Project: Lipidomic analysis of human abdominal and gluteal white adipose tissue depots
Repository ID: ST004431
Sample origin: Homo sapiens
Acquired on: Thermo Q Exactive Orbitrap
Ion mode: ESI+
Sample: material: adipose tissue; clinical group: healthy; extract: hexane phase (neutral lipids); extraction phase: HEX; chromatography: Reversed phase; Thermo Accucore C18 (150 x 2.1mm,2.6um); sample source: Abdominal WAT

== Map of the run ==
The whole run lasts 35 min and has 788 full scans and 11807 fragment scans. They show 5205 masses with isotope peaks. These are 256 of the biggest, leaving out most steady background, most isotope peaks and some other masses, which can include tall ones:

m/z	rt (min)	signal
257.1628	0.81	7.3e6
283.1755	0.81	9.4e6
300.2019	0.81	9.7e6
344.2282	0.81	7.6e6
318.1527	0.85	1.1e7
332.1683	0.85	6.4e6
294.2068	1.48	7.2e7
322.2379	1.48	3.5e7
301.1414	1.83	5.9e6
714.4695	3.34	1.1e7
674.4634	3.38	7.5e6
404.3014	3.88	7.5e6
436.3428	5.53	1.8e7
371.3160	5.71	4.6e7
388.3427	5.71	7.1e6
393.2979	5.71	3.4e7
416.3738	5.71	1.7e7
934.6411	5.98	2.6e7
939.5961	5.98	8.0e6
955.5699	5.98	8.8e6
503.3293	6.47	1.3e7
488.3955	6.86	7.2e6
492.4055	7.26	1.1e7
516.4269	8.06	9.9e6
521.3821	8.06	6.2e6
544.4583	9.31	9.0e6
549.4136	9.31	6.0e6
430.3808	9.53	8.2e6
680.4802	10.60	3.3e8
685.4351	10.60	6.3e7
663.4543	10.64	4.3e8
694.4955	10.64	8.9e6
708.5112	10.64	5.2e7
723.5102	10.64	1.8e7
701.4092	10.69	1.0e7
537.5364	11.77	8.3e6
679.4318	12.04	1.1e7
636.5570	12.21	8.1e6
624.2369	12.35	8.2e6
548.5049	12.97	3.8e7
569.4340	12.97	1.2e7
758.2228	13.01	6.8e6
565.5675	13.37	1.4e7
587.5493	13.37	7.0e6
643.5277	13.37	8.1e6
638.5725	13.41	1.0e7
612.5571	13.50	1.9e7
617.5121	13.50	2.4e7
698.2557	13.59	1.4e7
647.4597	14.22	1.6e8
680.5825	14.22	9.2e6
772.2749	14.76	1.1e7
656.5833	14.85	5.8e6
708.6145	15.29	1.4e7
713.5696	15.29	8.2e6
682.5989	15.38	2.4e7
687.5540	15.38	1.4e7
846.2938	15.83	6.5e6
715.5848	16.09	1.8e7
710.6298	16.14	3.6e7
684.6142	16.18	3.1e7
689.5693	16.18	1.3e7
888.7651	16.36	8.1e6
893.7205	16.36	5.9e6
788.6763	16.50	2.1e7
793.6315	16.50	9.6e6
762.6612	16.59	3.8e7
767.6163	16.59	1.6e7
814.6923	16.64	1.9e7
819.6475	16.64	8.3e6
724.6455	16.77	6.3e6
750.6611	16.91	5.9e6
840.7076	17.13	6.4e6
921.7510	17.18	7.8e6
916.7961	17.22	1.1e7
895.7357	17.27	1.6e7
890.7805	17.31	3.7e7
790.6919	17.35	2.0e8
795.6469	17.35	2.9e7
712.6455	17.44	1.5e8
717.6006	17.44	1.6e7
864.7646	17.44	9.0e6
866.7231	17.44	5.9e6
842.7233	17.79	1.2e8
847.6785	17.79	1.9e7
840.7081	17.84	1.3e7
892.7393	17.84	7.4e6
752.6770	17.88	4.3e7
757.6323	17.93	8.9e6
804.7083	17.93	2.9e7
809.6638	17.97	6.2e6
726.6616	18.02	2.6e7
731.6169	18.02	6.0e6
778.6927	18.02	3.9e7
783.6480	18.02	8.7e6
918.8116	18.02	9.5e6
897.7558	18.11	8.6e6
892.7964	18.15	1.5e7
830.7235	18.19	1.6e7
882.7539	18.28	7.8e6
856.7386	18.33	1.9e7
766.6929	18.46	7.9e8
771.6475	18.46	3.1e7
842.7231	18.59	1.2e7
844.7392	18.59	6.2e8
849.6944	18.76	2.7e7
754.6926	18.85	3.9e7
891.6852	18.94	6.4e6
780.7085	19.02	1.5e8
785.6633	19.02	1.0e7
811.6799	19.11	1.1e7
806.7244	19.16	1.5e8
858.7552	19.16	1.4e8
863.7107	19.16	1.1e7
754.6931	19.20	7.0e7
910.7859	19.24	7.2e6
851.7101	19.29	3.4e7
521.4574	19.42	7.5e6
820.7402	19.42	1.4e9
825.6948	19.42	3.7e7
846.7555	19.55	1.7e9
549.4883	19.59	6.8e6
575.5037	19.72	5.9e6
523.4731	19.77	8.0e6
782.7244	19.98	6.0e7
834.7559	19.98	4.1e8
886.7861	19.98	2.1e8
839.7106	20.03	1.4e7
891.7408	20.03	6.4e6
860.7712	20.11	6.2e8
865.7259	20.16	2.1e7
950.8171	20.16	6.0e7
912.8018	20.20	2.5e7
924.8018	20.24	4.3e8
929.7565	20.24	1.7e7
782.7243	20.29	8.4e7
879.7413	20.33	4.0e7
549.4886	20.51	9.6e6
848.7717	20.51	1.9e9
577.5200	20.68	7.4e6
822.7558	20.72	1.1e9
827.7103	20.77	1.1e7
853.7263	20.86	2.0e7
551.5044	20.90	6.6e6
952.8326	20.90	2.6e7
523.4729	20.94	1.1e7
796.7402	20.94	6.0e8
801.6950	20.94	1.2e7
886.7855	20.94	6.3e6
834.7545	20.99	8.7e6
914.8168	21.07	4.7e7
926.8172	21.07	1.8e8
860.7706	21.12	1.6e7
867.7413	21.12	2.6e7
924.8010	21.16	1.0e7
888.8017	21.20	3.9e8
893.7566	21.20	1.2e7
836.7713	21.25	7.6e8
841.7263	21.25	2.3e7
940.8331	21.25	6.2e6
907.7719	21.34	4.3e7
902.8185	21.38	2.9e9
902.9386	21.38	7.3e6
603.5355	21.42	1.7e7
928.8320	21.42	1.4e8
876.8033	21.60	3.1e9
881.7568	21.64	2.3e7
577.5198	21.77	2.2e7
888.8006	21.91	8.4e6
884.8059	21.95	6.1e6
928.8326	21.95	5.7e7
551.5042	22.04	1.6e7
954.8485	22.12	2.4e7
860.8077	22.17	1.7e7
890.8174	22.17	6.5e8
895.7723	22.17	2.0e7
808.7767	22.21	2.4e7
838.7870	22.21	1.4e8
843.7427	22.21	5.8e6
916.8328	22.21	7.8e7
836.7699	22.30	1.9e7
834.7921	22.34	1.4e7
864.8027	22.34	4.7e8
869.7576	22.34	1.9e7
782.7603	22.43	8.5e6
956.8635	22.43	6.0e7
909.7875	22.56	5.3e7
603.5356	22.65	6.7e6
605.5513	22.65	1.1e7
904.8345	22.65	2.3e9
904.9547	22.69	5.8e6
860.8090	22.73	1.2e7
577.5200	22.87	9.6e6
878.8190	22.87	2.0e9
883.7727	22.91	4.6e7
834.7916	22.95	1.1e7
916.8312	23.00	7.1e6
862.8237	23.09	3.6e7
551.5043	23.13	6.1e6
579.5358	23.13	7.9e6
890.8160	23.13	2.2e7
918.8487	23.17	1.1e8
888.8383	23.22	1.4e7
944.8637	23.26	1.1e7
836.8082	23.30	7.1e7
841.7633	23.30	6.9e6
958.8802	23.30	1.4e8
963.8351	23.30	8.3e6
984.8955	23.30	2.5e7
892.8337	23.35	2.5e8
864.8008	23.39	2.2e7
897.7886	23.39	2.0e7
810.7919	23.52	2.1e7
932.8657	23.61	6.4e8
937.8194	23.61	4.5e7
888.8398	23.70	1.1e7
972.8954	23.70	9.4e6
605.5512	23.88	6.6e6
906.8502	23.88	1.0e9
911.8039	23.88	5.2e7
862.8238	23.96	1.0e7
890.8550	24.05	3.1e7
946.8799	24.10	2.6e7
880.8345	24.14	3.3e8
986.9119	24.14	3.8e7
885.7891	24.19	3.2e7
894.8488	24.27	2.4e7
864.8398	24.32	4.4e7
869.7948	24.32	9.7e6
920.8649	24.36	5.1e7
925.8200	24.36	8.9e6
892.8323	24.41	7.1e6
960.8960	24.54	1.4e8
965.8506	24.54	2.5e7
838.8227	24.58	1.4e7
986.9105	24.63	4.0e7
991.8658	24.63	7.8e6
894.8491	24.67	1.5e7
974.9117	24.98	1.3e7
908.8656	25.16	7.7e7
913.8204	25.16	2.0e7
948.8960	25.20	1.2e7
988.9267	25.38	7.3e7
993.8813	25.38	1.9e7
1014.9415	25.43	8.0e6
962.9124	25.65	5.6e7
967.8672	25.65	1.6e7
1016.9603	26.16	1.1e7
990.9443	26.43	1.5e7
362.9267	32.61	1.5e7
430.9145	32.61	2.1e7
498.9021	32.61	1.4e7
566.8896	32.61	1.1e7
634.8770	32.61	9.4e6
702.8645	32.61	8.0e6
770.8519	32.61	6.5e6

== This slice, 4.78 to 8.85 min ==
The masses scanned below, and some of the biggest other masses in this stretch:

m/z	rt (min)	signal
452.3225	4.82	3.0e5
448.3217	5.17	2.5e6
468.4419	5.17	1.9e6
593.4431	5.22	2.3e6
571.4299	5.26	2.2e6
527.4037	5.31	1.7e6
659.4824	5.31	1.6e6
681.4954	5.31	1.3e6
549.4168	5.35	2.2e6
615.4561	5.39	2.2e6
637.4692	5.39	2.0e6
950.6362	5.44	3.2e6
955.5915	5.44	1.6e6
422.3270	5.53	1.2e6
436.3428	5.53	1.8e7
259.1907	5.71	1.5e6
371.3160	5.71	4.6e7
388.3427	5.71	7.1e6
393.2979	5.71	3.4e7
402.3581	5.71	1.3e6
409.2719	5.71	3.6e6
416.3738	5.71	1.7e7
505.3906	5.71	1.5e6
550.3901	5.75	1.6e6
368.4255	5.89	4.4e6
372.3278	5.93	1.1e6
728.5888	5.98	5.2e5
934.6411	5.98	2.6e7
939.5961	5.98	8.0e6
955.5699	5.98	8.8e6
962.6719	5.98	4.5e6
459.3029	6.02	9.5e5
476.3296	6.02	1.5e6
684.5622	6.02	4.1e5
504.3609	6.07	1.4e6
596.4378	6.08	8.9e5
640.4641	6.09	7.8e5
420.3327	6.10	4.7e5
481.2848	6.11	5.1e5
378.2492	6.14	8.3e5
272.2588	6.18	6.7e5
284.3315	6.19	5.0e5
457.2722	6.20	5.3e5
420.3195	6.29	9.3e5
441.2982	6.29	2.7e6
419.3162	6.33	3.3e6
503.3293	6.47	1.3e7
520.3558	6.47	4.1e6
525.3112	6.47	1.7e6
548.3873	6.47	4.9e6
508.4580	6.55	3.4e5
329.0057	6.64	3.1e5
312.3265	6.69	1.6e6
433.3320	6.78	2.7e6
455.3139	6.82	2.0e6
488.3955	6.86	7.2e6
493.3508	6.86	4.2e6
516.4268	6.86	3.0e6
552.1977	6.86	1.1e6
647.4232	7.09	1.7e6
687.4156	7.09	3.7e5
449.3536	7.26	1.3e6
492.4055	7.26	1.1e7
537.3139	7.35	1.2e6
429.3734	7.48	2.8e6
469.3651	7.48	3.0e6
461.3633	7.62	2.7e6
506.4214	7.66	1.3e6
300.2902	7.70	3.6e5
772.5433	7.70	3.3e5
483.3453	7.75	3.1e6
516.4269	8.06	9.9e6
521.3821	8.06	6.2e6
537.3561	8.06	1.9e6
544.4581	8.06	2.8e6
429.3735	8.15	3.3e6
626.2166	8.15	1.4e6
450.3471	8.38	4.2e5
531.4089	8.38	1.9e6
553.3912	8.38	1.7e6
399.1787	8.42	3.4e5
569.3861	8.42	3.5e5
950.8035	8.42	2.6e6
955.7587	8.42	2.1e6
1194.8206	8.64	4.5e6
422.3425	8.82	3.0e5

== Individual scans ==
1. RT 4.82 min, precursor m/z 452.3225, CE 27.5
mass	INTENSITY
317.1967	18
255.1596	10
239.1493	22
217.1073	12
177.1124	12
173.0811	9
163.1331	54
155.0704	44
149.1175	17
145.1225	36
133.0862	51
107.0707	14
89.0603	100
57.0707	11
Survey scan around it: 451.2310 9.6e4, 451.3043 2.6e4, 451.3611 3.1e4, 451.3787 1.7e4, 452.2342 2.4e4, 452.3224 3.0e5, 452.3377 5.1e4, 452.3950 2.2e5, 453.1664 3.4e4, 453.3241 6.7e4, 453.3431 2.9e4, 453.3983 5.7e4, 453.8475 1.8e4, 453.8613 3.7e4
[M+NH4]+ of C22H42O8, probably Bis[2-(2-butoxyethoxy)ethyl] hexandioate, CCCCOCCOCCOC(=O)CCCCC(=O)OCCOCCOCCCC. (p = 0.72) The spectrum may be mixed.
Chance of each structure for C22H42O8 [M+NH4]+: Bis[2-(2-butoxyethoxy)ethyl] hexandioate, CCCCOCCOCCOC(=O)CCCCC(=O)OCCOCCOCCCC (72%); none of these (28%)
Fragment ions: 57.0707 C4H9+; 89.0603 C4H9O2+; 107.0707 C4H11O3+; 133.0862 C6H13O3+; 145.1225 C8H17O2+; 149.1175 C7H17O3+; 155.0704 C8H11O3+; 163.1331 C8H19O3+; 173.0811 C8H13O4+; 177.1124 C8H17O4+; 217.1073 C10H17O5+; 239.1493 C10H23O6+

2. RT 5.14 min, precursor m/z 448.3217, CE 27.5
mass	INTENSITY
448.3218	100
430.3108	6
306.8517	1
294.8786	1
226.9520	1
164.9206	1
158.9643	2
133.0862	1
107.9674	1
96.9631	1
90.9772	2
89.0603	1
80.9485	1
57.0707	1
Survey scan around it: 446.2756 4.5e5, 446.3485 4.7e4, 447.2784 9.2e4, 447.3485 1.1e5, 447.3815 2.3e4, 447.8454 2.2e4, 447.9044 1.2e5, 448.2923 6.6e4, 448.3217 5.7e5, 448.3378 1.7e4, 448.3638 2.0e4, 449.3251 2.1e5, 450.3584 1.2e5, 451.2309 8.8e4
Small ions: 133.0862 C6H13O3+, 89.0603 C4H9O2+, 57.0707 C4H9+. Commonly read as 89.0603 (polyethylene glycol unit), though other structures fit.

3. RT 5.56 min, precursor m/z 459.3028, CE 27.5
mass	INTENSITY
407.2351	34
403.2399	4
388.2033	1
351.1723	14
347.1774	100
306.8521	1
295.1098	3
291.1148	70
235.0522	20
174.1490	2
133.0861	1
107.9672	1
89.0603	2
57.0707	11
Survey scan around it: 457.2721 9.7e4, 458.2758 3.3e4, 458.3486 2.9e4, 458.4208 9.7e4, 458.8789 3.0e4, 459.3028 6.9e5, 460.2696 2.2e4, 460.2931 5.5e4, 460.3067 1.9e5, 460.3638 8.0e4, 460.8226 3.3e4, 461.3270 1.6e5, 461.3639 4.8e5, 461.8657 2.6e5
[M+H]+ of C28H43O3P; best candidate, uncertain: bis(2,4-ditert-butylphenyl) hydrogen phosphite, CC(C)(C)c1ccc(OP(O)Oc2ccc(C(C)(C)C)cc2C(C)(C)C)c(C(C)(C)C)c1. (p = 0.60). Likely class: Benzene and substituted derivatives.
Chance of each structure for C28H43O3P [M+H]+: bis(2,4-ditert-butylphenyl) hydrogen phosphite, CC(C)(C)c1ccc(OP(O)Oc2ccc(C(C)(C)C)cc2C(C)(C)C)c(C(C)(C)C)c1 (60%); none of these (40%)
Fragment ions: 57.0707 C4H9+; 235.0522 C12H12O3P+; 291.1148 C16H20O3P+; 347.1774 C20H28O3P+

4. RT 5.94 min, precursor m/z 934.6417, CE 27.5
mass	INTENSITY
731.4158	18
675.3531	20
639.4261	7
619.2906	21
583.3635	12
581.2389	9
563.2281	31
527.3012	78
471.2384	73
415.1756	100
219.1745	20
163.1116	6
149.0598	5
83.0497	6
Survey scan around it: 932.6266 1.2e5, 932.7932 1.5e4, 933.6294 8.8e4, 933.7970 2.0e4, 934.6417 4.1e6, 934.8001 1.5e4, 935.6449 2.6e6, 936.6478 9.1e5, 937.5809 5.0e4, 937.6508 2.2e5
[M+NH4]+ of C56H84O10; best candidate, uncertain: CC(C)(C)c1cc(CCC(=O)OCC(CO)(COC(=O)CCc2cc(C(C)(C)C)c(O)c(C(C)(C)C)c2)COC(=O)CCc2cc(C(C)(C)C)c(O)c(C(C)(C)C)c2)cc(C(C)(C)C)c1O. (p = 0.70).
Chance of each structure for C56H84O10 [M+NH4]+: CC(C)(C)c1cc(CCC(=O)OCC(CO)(COC(=O)CCc2cc(C(C)(C)C)c(O)c(C(C)(C)C)c2)COC(=O)CCc2cc(C(C)(C)C)c(O)c(C(C)(C)C)c2)cc(C(C)(C)C)c1O (70%); none of these (30%)
Fragment ions: 83.0497 C5H7O+; 149.0598 C9H9O2+; 163.1116 C11H15O+; 219.1745 C15H23O+; 415.1756 C23H27O7+; 471.2384 C27H35O7+; 527.3012 C31H43O7+; 581.2389 C32H37O10+; 583.3635 C35H51O7+; 639.4261 C39H59O7+

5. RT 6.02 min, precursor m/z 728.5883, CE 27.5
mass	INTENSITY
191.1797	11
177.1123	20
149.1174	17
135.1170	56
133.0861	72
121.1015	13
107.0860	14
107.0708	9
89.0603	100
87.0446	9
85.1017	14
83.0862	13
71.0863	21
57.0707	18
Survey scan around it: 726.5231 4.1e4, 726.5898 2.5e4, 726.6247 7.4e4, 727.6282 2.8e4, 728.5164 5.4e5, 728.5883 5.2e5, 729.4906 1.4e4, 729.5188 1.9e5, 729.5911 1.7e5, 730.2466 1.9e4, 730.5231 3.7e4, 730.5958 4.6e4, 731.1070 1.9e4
[M+NH4]+ of C38H78O11; a weak lead is CCCCCCCCCCCCCCCCCCOCCOCCOCCOCCOCCOCCOCCOCCOCCOCCO or something close to it. (p = 0.51) Likely class: Organooxygen compounds. The spectrum may be mixed.
Chance of each structure for C38H78O11 [M+NH4]+: CCCCCCCCCCCCCCCCCCOCCOCCOCCOCCOCCOCCOCCOCCOCCOCCO (41%); CCCCCCCCCCCCCCCOCC(C)OCC(C)OCC(C)OCCOCCOCCOCCOCCOCCOCCO (13%); none of these (46%)
Fragment ions: 57.0707 C4H9+; 71.0863 C5H11+; 83.0862 C6H11+; 85.1017 C6H13+; 87.0446 C4H7O2+; 107.0708 C4H11O3+; 107.0860 C8H11+; 149.1174 C7H17O3+; 191.1797 C14H23+

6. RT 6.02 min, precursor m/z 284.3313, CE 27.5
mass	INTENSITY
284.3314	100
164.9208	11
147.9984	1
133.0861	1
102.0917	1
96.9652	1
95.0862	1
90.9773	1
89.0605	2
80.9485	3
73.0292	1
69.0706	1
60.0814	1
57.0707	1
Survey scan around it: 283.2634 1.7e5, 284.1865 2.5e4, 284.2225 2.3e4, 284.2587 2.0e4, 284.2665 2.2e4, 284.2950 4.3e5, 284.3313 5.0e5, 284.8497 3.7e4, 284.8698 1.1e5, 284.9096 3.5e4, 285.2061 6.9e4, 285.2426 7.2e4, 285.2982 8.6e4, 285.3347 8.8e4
Tentative composition C19H42N+. This spectrum alone may not be enough to confirm it. The spectrum may be mixed.

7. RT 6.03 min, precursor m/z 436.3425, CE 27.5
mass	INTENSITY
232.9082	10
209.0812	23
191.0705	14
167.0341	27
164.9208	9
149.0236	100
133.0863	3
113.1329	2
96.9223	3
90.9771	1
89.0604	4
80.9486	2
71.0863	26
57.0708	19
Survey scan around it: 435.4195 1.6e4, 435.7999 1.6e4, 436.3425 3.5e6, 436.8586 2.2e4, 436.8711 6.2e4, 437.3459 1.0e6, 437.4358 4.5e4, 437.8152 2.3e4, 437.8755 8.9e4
[M+NH4]+ of C26H42O4; a weak lead is Diisononyl phthalate, CC(C)CCCCCCOC(=O)c1ccccc1C(=O)OCCCCCCC(C)C or something close to it. (p = 0.68). Likely class: Benzene and substituted derivatives.
Chance of each structure for C26H42O4 [M+NH4]+: Diisononyl phthalate, CC(C)CCCCCCOC(=O)c1ccccc1C(=O)OCCCCCCC(C)C (27%); 3-O-pentadecyl 1-O-propyl benzene-1,3-dicarboxylate, CCCCCCCCCCCCCCCOC(=O)c1cccc(C(=O)OCCC)c1 (3%); Dinonyl phthalate, CCCCCCCCCOC(=O)c1ccccc1C(=O)OCCCCCCCCC (3%); Octyl decyl phthalate, CCCCCCCCCCOC(=O)c1ccccc1C(=O)OCCCCCCCC (3%); none of these (64%)
Fragment ions: 57.0708 C4H9+; 71.0863 C5H11+; 149.0236 C8H5O3+; 167.0341 C8H7O4+; 191.0705 C11H11O3+; 209.0812 C11H13O4+

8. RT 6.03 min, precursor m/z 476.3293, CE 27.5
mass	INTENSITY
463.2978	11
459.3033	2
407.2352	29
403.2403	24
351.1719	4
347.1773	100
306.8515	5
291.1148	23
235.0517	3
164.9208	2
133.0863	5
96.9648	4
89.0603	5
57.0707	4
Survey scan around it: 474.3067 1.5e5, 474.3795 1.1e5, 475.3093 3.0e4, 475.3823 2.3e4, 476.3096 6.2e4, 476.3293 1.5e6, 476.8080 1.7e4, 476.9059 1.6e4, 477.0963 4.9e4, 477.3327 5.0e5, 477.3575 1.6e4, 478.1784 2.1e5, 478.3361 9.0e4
This mass peaks at the same time as that of scan 3, and together they fit one molecule, C28H43O3P, as [M+H]+ there and [M+NH4]+ here. That would make the ion C28H47NO3P+.

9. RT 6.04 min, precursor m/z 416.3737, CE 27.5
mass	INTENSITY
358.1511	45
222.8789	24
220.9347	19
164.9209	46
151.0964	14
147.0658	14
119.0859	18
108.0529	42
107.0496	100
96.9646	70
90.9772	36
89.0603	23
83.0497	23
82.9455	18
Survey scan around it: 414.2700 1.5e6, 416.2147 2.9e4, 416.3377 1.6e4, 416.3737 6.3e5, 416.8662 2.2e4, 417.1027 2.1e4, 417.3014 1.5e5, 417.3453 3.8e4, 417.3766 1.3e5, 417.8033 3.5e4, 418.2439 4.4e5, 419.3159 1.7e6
Tentative composition C24H50NO4+. Some main peaks are unassigned, so the spectrum may be mixed.

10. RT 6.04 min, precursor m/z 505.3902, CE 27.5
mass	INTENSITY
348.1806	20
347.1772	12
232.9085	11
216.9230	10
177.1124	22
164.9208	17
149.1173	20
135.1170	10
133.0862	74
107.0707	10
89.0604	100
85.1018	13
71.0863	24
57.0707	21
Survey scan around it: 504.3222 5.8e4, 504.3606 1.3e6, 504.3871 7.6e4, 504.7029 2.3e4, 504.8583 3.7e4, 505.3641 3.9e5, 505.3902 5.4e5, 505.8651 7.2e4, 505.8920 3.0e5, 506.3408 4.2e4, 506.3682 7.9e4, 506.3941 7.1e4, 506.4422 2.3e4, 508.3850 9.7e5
Small ions: 149.1173 C7H17O3+, 133.0862 C6H13O3+, 107.0707 C4H11O3+, 89.0604 C4H9O2+, 85.1018 C6H13+, 71.0863 C5H11+, 57.0707 C4H9+. Commonly read as 133.0862 (polyethylene glycol unit), 89.0604 (polyethylene glycol unit), though other structures fit.

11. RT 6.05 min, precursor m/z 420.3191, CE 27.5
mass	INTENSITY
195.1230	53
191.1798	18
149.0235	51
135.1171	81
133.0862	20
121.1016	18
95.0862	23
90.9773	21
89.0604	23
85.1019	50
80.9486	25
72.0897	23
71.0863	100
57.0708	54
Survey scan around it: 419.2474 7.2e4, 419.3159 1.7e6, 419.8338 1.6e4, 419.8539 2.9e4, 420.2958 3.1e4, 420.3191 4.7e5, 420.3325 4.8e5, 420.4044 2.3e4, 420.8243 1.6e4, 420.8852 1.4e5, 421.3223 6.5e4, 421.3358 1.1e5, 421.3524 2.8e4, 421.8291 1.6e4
[M+H]+ of C26H42O4; a weak lead is Diisononyl phthalate, CC(C)CCCCCCOC(=O)c1ccccc1C(=O)OCCCCCCC(C)C or something close to it. (p = 0.52) Likely class: Benzene and substituted derivatives. The selected precursor is its M+1 isotope peak. The spectrum may be mixed.

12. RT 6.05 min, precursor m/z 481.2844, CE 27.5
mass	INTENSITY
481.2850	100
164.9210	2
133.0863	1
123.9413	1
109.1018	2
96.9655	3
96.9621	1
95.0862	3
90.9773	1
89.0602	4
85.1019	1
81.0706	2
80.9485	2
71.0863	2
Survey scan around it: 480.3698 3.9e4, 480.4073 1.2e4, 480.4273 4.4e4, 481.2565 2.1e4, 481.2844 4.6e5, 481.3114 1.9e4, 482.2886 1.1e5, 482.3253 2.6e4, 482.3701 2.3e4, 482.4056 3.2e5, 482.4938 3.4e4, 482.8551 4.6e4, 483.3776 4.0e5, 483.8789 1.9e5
This mass peaks at the same time as that of scan 3, and the two masses fit one molecule, C28H43O3P, as [M+H]+ there and [M+Na]+ here. That would make the ion C28H43NaO3P+.

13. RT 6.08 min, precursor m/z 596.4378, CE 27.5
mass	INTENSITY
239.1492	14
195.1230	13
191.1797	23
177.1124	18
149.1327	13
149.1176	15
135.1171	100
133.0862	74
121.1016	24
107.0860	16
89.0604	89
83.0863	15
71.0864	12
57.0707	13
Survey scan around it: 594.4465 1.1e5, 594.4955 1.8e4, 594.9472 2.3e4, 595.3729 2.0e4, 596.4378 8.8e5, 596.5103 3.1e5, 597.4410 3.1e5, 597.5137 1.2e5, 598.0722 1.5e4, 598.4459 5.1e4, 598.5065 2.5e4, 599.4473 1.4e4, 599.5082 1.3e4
Tentative composition C30H62NO10+. (p = 0.52).
Fragment ions: 57.0707 C4H9+; 71.0864 C5H11+; 83.0863 C6H11+; 89.0604 C4H9O2+; 107.0860 C8H11+; 133.0862 C6H13O3+; 149.1176 C7H17O3+; 149.1327 C11H17+; 177.1124 C8H17O4+; 191.1797 C14H23+; 195.1230 C8H19O5+; 239.1492 C10H23O6+

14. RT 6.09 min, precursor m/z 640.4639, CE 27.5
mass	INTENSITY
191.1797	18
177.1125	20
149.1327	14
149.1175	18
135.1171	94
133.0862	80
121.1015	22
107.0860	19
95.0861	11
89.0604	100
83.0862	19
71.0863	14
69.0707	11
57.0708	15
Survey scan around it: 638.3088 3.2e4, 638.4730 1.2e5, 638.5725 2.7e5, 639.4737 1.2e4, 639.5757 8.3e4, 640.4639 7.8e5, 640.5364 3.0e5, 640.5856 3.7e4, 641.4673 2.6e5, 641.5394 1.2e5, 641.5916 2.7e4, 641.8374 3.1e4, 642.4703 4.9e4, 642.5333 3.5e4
Tentative composition C32H66NO11+. This spectrum alone may not be enough to confirm it. (p = 0.79).
Fragment ions: 57.0708 C4H9+; 69.0707 C5H9+; 71.0863 C5H11+; 83.0862 C6H11+; 89.0604 C4H9O2+; 95.0861 C7H11+; 107.0860 C8H11+; 133.0862 C6H13O3+; 149.1175 C7H17O3+; 149.1327 C11H17+; 177.1125 C8H17O4+; 191.1797 C14H23+

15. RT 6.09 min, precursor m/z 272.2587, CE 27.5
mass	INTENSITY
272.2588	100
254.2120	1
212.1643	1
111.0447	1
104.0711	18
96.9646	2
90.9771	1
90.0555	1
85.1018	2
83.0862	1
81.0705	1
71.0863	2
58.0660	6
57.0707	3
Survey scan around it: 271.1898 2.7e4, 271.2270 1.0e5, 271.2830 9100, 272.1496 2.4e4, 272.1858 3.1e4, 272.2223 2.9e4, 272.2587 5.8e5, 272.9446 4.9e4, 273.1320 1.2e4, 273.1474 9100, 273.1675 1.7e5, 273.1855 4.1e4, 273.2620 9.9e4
[M+H]+ of C16H33NO2; a weak lead is 2-(Dodecyldimethylammonio)acetate, CCCCCCCCCCCC[N+](C)(C)CC(=O)[O-] or something close to it. (p = 0.70). Likely class: Carboxylic acids and derivatives.
Fragment ions: 57.0707 C4H9+; 58.0660 C3H8N+; 71.0863 C5H11+; 85.1018 C6H13+; 90.0555 C3H8NO2+; 104.0711 C4H10NO2+; 272.2588 C16H34NO2+ precursor

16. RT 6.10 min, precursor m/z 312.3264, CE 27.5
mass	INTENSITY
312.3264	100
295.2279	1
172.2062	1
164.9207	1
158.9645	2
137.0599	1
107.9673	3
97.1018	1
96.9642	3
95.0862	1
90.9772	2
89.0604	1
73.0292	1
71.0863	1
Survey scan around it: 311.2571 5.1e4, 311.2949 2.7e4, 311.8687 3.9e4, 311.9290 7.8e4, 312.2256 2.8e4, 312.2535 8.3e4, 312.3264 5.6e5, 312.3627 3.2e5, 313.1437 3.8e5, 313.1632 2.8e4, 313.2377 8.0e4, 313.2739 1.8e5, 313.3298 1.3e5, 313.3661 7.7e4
Tentative composition C20H42NO+. This spectrum alone may not be enough to confirm it. The spectrum may be mixed.

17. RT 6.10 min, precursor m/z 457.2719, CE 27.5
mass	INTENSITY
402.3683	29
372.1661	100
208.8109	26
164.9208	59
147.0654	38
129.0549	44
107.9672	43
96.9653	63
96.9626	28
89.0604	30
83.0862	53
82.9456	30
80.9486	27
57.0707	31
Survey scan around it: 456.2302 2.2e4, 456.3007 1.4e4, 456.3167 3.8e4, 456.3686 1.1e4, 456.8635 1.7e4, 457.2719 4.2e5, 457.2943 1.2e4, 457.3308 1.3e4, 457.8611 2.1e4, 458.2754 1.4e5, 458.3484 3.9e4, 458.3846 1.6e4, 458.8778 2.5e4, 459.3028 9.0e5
Small ions: 129.0549 C6H9O3+, 89.0604 C4H9O2+, 83.0862 C6H11+, 57.0707 C4H9+. Commonly read as 89.0604 (polyethylene glycol unit), though other structures fit.

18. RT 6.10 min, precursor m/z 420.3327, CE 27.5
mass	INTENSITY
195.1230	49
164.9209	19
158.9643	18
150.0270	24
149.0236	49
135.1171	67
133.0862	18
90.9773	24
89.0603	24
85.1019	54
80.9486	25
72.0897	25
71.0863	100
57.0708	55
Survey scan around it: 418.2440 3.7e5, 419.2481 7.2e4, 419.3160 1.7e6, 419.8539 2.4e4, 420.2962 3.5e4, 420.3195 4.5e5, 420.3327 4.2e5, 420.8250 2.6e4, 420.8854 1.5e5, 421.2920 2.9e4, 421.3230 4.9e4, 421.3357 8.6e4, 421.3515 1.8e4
[M+NH4]+ of C22H42O6; best candidate, uncertain: Triethylene glycol bis(2-ethylhexanoate), CCCCC(CC)C(=O)OCCOCCOCCOC(=O)C(CC)CCCC. This spectrum alone may not be enough to confirm it. (p = 0.59) The spectrum may be mixed.
Chance of each structure for C22H42O6 [M+NH4]+: Triethylene glycol bis(2-ethylhexanoate), CCCCC(CC)C(=O)OCCOCCOCCOC(=O)C(CC)CCCC (59%); none of these (41%)
Fragment ions: 57.0708 C4H9+; 71.0863 C5H11+; 85.1019 C6H13+; 195.1230 C8H19O5+

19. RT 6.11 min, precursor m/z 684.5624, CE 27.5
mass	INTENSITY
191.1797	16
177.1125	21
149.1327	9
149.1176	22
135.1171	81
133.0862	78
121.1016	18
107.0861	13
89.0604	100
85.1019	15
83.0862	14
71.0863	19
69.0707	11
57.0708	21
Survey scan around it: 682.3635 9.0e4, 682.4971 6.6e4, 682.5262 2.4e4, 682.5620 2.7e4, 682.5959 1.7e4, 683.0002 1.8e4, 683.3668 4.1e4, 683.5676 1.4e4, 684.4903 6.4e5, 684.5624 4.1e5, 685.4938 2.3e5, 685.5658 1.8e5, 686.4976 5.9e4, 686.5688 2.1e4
[M+NH4]+ of C36H74O10; a weak lead is CCCCCCCCCCCCCCCCCCOCCOCCOCCOCCOCCOCCOCCOCCOCCO or something close to it. (p = 0.52) The spectrum may be mixed.
Chance of each structure for C36H74O10 [M+NH4]+: CCCCCCCCCCCCCCCCCCOCCOCCOCCOCCOCCOCCOCCOCCOCCO (35%); CCCCCCCCCCCCCCCCOCC(C)OCC(C)OCCOCCOCCOCCOCCOCCOCCO (14%); none of these (51%)
Fragment ions: 57.0708 C4H9+; 69.0707 C5H9+; 71.0863 C5H11+; 83.0862 C6H11+; 85.1019 C6H13+; 107.0861 C8H11+; 149.1176 C7H17O3+; 149.1327 C11H17+; 191.1797 C14H23+

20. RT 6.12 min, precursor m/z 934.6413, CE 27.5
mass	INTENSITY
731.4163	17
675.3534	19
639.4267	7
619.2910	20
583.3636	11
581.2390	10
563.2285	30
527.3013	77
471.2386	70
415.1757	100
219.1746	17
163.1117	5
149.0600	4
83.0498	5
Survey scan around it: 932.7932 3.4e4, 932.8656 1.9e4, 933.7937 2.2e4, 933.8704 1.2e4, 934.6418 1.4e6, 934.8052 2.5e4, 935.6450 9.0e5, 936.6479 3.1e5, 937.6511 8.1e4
[M+NH4]+ of C56H84O10; best candidate, uncertain: CC(C)(C)c1cc(CCC(=O)OCC(CO)(COC(=O)CCc2cc(C(C)(C)C)c(O)c(C(C)(C)C)c2)COC(=O)CCc2cc(C(C)(C)C)c(O)c(C(C)(C)C)c2)cc(C(C)(C)C)c1O. (p = 0.70).
Chance of each structure for C56H84O10 [M+NH4]+: CC(C)(C)c1cc(CCC(=O)OCC(CO)(COC(=O)CCc2cc(C(C)(C)C)c(O)c(C(C)(C)C)c2)COC(=O)CCc2cc(C(C)(C)C)c(O)c(C(C)(C)C)c2)cc(C(C)(C)C)c1O (70%); none of these (30%)
Fragment ions: 83.0498 C5H7O+; 149.0600 C9H9O2+; 163.1117 C11H15O+; 219.1746 C15H23O+; 415.1757 C23H27O7+; 471.2386 C27H35O7+; 527.3013 C31H43O7+; 581.2390 C32H37O10+; 583.3636 C35H51O7+; 639.4267 C39H59O7+

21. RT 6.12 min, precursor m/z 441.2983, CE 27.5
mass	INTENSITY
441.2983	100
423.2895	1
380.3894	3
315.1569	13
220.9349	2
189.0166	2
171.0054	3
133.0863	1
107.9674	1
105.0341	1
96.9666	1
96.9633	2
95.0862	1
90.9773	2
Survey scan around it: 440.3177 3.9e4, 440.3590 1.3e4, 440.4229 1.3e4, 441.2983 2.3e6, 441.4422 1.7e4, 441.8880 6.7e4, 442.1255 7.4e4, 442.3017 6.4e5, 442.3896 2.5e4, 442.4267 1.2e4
Composition C26H42NaO4+; not identified further.

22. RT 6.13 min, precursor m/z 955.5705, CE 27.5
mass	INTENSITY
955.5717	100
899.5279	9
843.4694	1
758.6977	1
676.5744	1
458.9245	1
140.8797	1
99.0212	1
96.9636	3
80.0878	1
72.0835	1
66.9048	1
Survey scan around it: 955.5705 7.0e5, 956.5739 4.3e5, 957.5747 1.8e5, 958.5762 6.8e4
Elutes with scan 4, and together they fit one molecule, C56H84O10, as [M+NH4]+ there and [M+K]+ here. So this ion is probably C56H84KO10+.

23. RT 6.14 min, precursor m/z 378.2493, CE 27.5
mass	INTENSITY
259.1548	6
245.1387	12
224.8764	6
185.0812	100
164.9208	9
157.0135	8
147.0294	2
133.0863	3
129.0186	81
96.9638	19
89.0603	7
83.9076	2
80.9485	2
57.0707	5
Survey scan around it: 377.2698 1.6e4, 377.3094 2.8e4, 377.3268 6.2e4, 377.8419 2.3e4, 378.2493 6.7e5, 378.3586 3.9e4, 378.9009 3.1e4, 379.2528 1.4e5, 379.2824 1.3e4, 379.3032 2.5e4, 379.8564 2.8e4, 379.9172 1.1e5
[M+NH4]+ of C18H32O7, probably Tributyl citrate, CCCCOC(=O)CC(O)(CC(=O)OCCCC)C(=O)OCCCC. (p = 0.73). Likely class: Carboxylic acids and derivatives.
Chance of each structure for C18H32O7 [M+NH4]+: Tributyl citrate, CCCCOC(=O)CC(O)(CC(=O)OCCCC)C(=O)OCCCC (73%); tris(2-methylpropyl) 2-hydroxypropane-1,2,3-tricarboxylate, CC(C)COC(=O)CC(O)(CC(=O)OCC(C)C)C(=O)OCC(C)C (5%); dibutyl 2-(1-butylperoxyethenyl)-2-hydroxybutanedioate, C=C(OOCCCC)C(O)(CC(=O)OCCCC)C(=O)OCCCC (3%); none of these (19%)
Fragment ions: 57.0707 C4H9+; 89.0603 C4H9O2+; 129.0186 C5H5O4+; 157.0135 C6H5O5+; 185.0812 C9H13O4+; 245.1387 C12H21O5+; 259.1548 C13H23O5+

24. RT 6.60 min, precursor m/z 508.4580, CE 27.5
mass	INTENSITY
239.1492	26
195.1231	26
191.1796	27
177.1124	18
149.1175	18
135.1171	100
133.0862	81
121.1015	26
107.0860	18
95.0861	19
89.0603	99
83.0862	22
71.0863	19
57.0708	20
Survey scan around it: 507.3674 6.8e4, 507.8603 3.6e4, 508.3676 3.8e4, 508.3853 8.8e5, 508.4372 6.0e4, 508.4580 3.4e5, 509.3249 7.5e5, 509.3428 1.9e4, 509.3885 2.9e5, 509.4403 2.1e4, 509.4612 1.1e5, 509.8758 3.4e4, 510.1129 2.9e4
Tentative composition C28H62NO6+. This spectrum alone may not be enough to confirm it. (p = 0.83) The spectrum may be mixed.
Chance of each structure for C28H58O6 [M+NH4]+: 2-[2-[2-[2-(2-octadecoxyethoxy)ethoxy]ethoxy]ethoxy]ethanol, CCCCCCCCCCCCCCCCCCOCCOCCOCCOCCOCCO (32%); none of these (68%)
Fragment ions: 57.0708 C4H9+; 71.0863 C5H11+; 83.0862 C6H11+; 95.0861 C7H11+; 107.0860 C8H11+; 149.1175 C7H17O3+; 191.1796 C14H23+; 195.1231 C8H19O5+; 239.1492 C10H23O6+

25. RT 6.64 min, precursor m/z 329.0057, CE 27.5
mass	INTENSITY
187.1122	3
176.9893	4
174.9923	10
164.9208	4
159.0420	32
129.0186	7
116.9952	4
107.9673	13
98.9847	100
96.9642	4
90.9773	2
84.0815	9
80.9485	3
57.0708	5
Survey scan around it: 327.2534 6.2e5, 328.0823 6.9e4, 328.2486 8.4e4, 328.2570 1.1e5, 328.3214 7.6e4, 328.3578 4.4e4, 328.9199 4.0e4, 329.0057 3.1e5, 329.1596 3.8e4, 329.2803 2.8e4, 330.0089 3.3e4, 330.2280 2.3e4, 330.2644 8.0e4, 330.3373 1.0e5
Small ions: 84.0815 C5H10N+, 57.0708 C4H9+.

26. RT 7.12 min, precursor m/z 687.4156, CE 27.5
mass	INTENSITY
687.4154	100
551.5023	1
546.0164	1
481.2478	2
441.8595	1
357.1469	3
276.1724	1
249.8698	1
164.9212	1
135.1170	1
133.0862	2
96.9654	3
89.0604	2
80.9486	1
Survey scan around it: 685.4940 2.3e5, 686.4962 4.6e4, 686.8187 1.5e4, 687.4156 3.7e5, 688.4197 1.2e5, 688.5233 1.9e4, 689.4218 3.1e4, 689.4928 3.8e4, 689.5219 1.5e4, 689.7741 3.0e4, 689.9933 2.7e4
Small ions: 133.0862 C6H13O3+, 89.0604 C4H9O2+. Commonly read as 133.0862 (polyethylene glycol unit), 89.0604 (polyethylene glycol unit), though other structures fit.

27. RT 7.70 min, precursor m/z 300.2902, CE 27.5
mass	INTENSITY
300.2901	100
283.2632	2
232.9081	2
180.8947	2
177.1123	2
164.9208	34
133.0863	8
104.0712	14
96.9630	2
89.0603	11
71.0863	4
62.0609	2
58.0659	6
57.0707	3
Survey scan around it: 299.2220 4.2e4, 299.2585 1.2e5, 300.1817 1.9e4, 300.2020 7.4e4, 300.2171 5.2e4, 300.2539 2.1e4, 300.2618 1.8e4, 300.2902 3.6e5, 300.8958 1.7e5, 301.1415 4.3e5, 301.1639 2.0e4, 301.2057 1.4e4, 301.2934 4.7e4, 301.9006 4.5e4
Composition C18H38NO2+; not identified further.

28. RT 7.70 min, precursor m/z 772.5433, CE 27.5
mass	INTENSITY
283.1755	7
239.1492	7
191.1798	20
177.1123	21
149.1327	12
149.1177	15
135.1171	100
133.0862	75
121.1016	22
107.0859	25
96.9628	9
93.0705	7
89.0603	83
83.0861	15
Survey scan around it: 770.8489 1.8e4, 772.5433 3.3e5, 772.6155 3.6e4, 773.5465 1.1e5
Tentative composition C38H78NO14+. This spectrum alone may not be enough to confirm it. (p = 0.80).
Fragment ions: 83.0861 C6H11+; 89.0603 C4H9O2+; 93.0705 C7H9+; 107.0859 C8H11+; 133.0862 C6H13O3+; 149.1177 C7H17O3+; 149.1327 C11H17+; 177.1123 C8H17O4+; 191.1798 C14H23+; 239.1492 C10H23O6+; 283.1755 C12H27O7+

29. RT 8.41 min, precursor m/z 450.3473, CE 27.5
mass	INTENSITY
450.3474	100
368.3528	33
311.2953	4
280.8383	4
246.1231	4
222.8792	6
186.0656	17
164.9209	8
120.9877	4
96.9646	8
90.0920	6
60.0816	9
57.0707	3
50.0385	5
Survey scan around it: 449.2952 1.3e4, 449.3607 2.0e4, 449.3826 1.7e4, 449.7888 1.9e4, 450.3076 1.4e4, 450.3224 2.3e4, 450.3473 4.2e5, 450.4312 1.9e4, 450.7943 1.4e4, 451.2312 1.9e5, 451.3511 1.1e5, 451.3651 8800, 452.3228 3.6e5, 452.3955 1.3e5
Small ions: 90.0920 C4H12NO+, 60.0816 C3H10N+, 57.0707 C4H9+.

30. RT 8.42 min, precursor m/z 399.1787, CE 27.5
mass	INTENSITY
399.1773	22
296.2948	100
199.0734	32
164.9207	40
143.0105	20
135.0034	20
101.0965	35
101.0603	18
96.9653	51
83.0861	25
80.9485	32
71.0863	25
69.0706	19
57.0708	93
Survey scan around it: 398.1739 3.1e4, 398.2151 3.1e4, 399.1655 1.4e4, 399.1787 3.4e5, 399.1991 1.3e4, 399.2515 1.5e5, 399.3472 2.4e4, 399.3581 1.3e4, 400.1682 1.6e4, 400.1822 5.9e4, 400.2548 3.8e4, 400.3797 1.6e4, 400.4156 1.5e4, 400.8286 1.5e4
Composition C18H32KO7+; not identified further. (p = 0.97). Likely class: Carboxylic acids and derivatives. This ion alone may not settle the call.
Fragment ions: 57.0708 C4H9+; 69.0706 C5H9+; 71.0863 C5H11+; 83.0861 C6H11+; 101.0603 C5H9O2+; 101.0965 C6H13O+; 143.0105 C4H8KO3+; 199.0734 C8H16KO3+; 399.1773 C18H32KO7+ precursor

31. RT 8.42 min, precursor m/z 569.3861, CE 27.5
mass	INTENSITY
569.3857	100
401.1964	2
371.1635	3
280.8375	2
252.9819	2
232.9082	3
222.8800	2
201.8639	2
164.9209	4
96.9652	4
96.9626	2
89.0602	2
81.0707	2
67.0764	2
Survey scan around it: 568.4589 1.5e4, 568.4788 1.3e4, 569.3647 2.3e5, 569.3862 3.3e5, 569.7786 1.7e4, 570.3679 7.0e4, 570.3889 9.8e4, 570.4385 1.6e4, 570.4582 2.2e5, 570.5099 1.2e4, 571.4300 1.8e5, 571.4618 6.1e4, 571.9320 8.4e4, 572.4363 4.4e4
Composition C30H58NaO6S+; not identified further. This ion alone may not settle the call.

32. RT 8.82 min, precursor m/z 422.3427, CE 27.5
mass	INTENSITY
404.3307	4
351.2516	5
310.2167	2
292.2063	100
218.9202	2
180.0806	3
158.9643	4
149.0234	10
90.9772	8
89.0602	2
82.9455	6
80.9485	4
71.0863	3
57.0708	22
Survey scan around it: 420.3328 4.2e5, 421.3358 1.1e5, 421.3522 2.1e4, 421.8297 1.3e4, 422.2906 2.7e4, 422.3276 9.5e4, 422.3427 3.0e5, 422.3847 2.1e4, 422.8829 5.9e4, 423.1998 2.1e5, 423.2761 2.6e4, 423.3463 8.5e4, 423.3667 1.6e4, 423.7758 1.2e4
Candidate ion formulas, none certain: C29H44NO+, score 0.93. If C29H44NO+: fragment formulas: 292.2063 C21H26N+, 57.0708 C4H9+.

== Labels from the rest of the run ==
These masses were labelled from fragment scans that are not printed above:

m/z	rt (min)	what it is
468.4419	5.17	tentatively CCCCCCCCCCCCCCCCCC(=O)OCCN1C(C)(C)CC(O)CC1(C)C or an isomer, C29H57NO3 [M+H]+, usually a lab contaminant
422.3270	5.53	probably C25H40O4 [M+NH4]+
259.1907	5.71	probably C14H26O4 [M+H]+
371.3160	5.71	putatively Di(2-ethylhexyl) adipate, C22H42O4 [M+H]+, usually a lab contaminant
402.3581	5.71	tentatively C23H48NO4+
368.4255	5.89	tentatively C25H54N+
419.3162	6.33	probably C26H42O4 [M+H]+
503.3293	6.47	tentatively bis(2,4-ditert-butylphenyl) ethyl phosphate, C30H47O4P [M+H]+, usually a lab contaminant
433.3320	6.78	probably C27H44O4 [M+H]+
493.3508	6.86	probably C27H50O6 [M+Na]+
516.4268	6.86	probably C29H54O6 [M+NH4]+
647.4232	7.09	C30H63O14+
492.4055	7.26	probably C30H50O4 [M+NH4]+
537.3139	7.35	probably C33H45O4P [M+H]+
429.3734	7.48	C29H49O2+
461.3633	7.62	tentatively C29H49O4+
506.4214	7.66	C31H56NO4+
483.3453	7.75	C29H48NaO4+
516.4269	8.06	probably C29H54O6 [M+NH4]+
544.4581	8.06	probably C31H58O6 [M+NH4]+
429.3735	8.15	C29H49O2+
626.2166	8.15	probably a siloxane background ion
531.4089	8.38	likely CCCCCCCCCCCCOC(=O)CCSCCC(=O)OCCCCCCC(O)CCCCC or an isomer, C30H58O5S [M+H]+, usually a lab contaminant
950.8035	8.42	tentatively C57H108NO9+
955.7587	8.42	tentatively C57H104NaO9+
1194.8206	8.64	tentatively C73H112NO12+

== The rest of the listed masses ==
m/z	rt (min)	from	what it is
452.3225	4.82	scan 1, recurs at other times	likely Bis[2-(2-butoxyethoxy)ethyl] hexandioate, C22H42O8 [M+NH4]+ (the spectrum may be mixed), usually a lab contaminant (perhaps background, or a peak's tail)
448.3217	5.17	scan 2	unassigned
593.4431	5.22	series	probably a PEG-type polymer or detergent, in a series with steps of C2H4O
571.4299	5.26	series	probably a PEG-type polymer or detergent, in a series with steps of C2H4O
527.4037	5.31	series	probably a PEG-type polymer or detergent, in a series with steps of C2H4O
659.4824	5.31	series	probably a PEG-type polymer or detergent, in a series with steps of C2H4O
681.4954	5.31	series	probably a PEG-type polymer or detergent, in a series with steps of C2H4O
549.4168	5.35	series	probably a PEG-type polymer or detergent, in a series with steps of C2H4O
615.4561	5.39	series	probably a PEG-type polymer or detergent, in a series with steps of C2H4O
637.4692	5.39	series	probably a PEG-type polymer or detergent, in a series with steps of C2H4O
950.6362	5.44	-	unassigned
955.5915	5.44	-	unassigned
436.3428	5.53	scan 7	tentatively Diisononyl phthalate or an isomer, C26H42O4 [M+NH4]+, usually a lab contaminant
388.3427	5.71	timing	probably [M+NH4]+ of the molecule that gives 371.3160 (putatively Di(2-ethylhexyl) adipate), usually a lab contaminant
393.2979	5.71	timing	probably [M+Na]+ of the molecule that gives 371.3160 (putatively Di(2-ethylhexyl) adipate), usually a lab contaminant
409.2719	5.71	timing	probably [M+K]+ of the molecule that gives 371.3160 (putatively Di(2-ethylhexyl) adipate), usually a lab contaminant
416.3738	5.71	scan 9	tentatively C24H50NO4+ (the spectrum may be mixed)
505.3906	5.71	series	probably a PEG-type polymer or detergent, in a series with steps of C2H4O
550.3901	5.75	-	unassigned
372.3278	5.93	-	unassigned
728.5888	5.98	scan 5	tentatively CCCCCCCCCCCCCCCCCCOCCOCCOCCOCCOCCOCCOCCOCCOCCOCCO or an isomer, C38H78O11 [M+NH4]+ (the spectrum may be mixed), usually a lab contaminant
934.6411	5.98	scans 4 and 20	tentatively CC(C)(C)c1cc(CCC(=O)OCC(CO)(COC(=O)CCc2cc(C(C)(C)C)c(O)c(C(C)(C)C)c2)COC(=O)CCc2cc(C(C)(C)C)c(O)c(C(C)(C)C)c2)cc(C(C)(C)C)c1O, C56H84O10 [M+NH4]+, usually a lab contaminant
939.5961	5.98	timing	probably [M+Na]+ of the molecule that gives 934.6411 (C56H84O10), usually a lab contaminant
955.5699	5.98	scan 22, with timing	probably [M+K]+ of the molecule that gives 934.6411 (C56H84O10), usually a lab contaminant
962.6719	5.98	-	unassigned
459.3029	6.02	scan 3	tentatively bis(2,4-ditert-butylphenyl) hydrogen phosphite, C28H43O3P [M+H]+, usually a lab contaminant
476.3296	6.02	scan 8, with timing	probably [M+NH4]+ of the molecule that gives 459.3029 (C28H43O3P), usually a lab contaminant
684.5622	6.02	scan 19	tentatively CCCCCCCCCCCCCCCCCCOCCOCCOCCOCCOCCOCCOCCOCCOCCO or an isomer, C36H74O10 [M+NH4]+ (the spectrum may be mixed), usually a lab contaminant
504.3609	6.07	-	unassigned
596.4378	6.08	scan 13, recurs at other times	tentatively C30H62NO10+ (perhaps background, or a peak's tail)
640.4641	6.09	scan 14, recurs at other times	tentatively C32H66NO11+ (perhaps background, or a peak's tail)
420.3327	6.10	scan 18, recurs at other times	tentatively Triethylene glycol bis(2-ethylhexanoate), C22H42O6 [M+NH4]+ (the spectrum may be mixed), usually a lab contaminant (perhaps background, or a peak's tail)
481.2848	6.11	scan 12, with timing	probably [M+Na]+ of the molecule that gives 459.3029 (C28H43O3P), usually a lab contaminant
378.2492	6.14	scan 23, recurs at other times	likely Tributyl citrate, C18H32O7 [M+NH4]+, usually a lab contaminant (perhaps background, or a peak's tail)
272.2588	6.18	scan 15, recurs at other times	tentatively 2-(Dodecyldimethylammonio)acetate or an isomer, C16H33NO2 [M+H]+, usually a lab contaminant (perhaps background, or a peak's tail)
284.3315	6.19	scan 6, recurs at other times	tentatively C19H42N+ (the spectrum may be mixed) (perhaps background, or a peak's tail)
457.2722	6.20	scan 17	unassigned
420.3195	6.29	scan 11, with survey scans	probably an isotope peak of 419.3162
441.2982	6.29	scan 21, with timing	probably [M+Na]+ of the molecule that gives 419.3162 (C26H42O4)
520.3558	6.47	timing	probably [M+NH4]+ of the molecule that gives 503.3293 (tentatively bis(2,4-ditert-butylphenyl) ethyl phosphate), usually a lab contaminant
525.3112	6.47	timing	probably [M+Na]+ of the molecule that gives 503.3293 (tentatively bis(2,4-ditert-butylphenyl) ethyl phosphate), usually a lab contaminant
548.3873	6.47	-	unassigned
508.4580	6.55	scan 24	tentatively C28H62NO6+ (the spectrum may be mixed)
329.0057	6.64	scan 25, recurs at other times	unassigned (perhaps background, or a peak's tail)
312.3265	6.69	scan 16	tentatively C20H42NO+ (the spectrum may be mixed)
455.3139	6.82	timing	probably [M+Na]+ of the molecule that gives 433.3320 (C27H44O4)
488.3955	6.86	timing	probably [M+NH4]+ of the molecule that gives 493.3508 (C27H50O6)
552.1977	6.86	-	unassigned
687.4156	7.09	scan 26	unassigned
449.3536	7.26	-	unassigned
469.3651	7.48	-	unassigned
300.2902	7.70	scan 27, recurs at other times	probably C18H38NO2+ (perhaps background, or a peak's tail)
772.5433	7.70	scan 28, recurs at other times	tentatively C38H78NO14+ (perhaps background, or a peak's tail)
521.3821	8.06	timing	probably [M+Na]+ of the molecule that gives 516.4269 (C29H54O6)
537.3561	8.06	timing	probably [M+K]+ of the molecule that gives 516.4269 (C29H54O6)
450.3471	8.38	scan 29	unassigned
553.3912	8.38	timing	probably [M+Na]+ of the molecule that gives 531.4089 (likely CCCCCCCCCCCCOC(=O)CCSCCC(=O)OCCCCCCC(O)CCCCC or an isomer), usually a lab contaminant
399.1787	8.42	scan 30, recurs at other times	probably C18H32KO7+ (perhaps background, or a peak's tail)
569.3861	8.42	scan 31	probably C30H58NaO6S+
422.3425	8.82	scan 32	unassigned

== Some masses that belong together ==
- At 5.71 min, 4 masses probably come from one molecule, putatively Di(2-ethylhexyl) adipate (C22H42O4), usually a lab contaminant: 371.3160 [M+H]+, 393.2979 [M+Na]+, 388.3427 [M+NH4]+ and 409.2719 [M+K]+.
- At 5.98 min, 3 masses probably come from one molecule, tentatively CC(C)(C)c1cc(CCC(=O)OCC(CO)(COC(=O)CCc2cc(C(C)(C)C)c(O)c(C(C)(C)C)c2)COC(=O)CCc2cc(C(C)(C)C)c(O)c(C(C)(C)C)c2)cc(C(C)(C)C)c1O (C56H84O10), usually a lab contaminant: 934.6411 [M+NH4]+, 939.5961 [M+Na]+ and 955.5699 [M+K]+.
- At 6.02 min, 3 masses probably come from one molecule, tentatively bis(2,4-ditert-butylphenyl) hydrogen phosphite (C28H43O3P), usually a lab contaminant: 459.3029 [M+H]+, 481.2848 [M+Na]+ and 476.3296 [M+NH4]+.
- At 6.33 min, 2 masses probably come from one molecule, C26H42O4: 419.3162 [M+H]+ and 441.2982 [M+Na]+.
- At 6.47 min, 3 masses probably come from one molecule, tentatively bis(2,4-ditert-butylphenyl) ethyl phosphate (C30H47O4P), usually a lab contaminant: 503.3293 [M+H]+, 525.3112 [M+Na]+ and 520.3558 [M+NH4]+.
- At 6.78 min, 2 masses probably come from one molecule, C27H44O4: 433.3320 [M+H]+ and 455.3139 [M+Na]+.
- At 6.86 min, 2 masses probably come from one molecule, C27H50O6: 493.3508 [M+Na]+ and 488.3955 [M+NH4]+.
- At 8.06 min, 3 masses probably come from one molecule, C29H54O6: 516.4269 [M+NH4]+, 521.3821 [M+Na]+ and 537.3561 [M+K]+.
- At 8.38 min, 2 masses probably come from one molecule, likely CCCCCCCCCCCCOC(=O)CCSCCC(=O)OCCCCCCC(O)CCCCC or an isomer (C30H58O5S), usually a lab contaminant: 531.4089 [M+H]+ and 553.3912 [M+Na]+.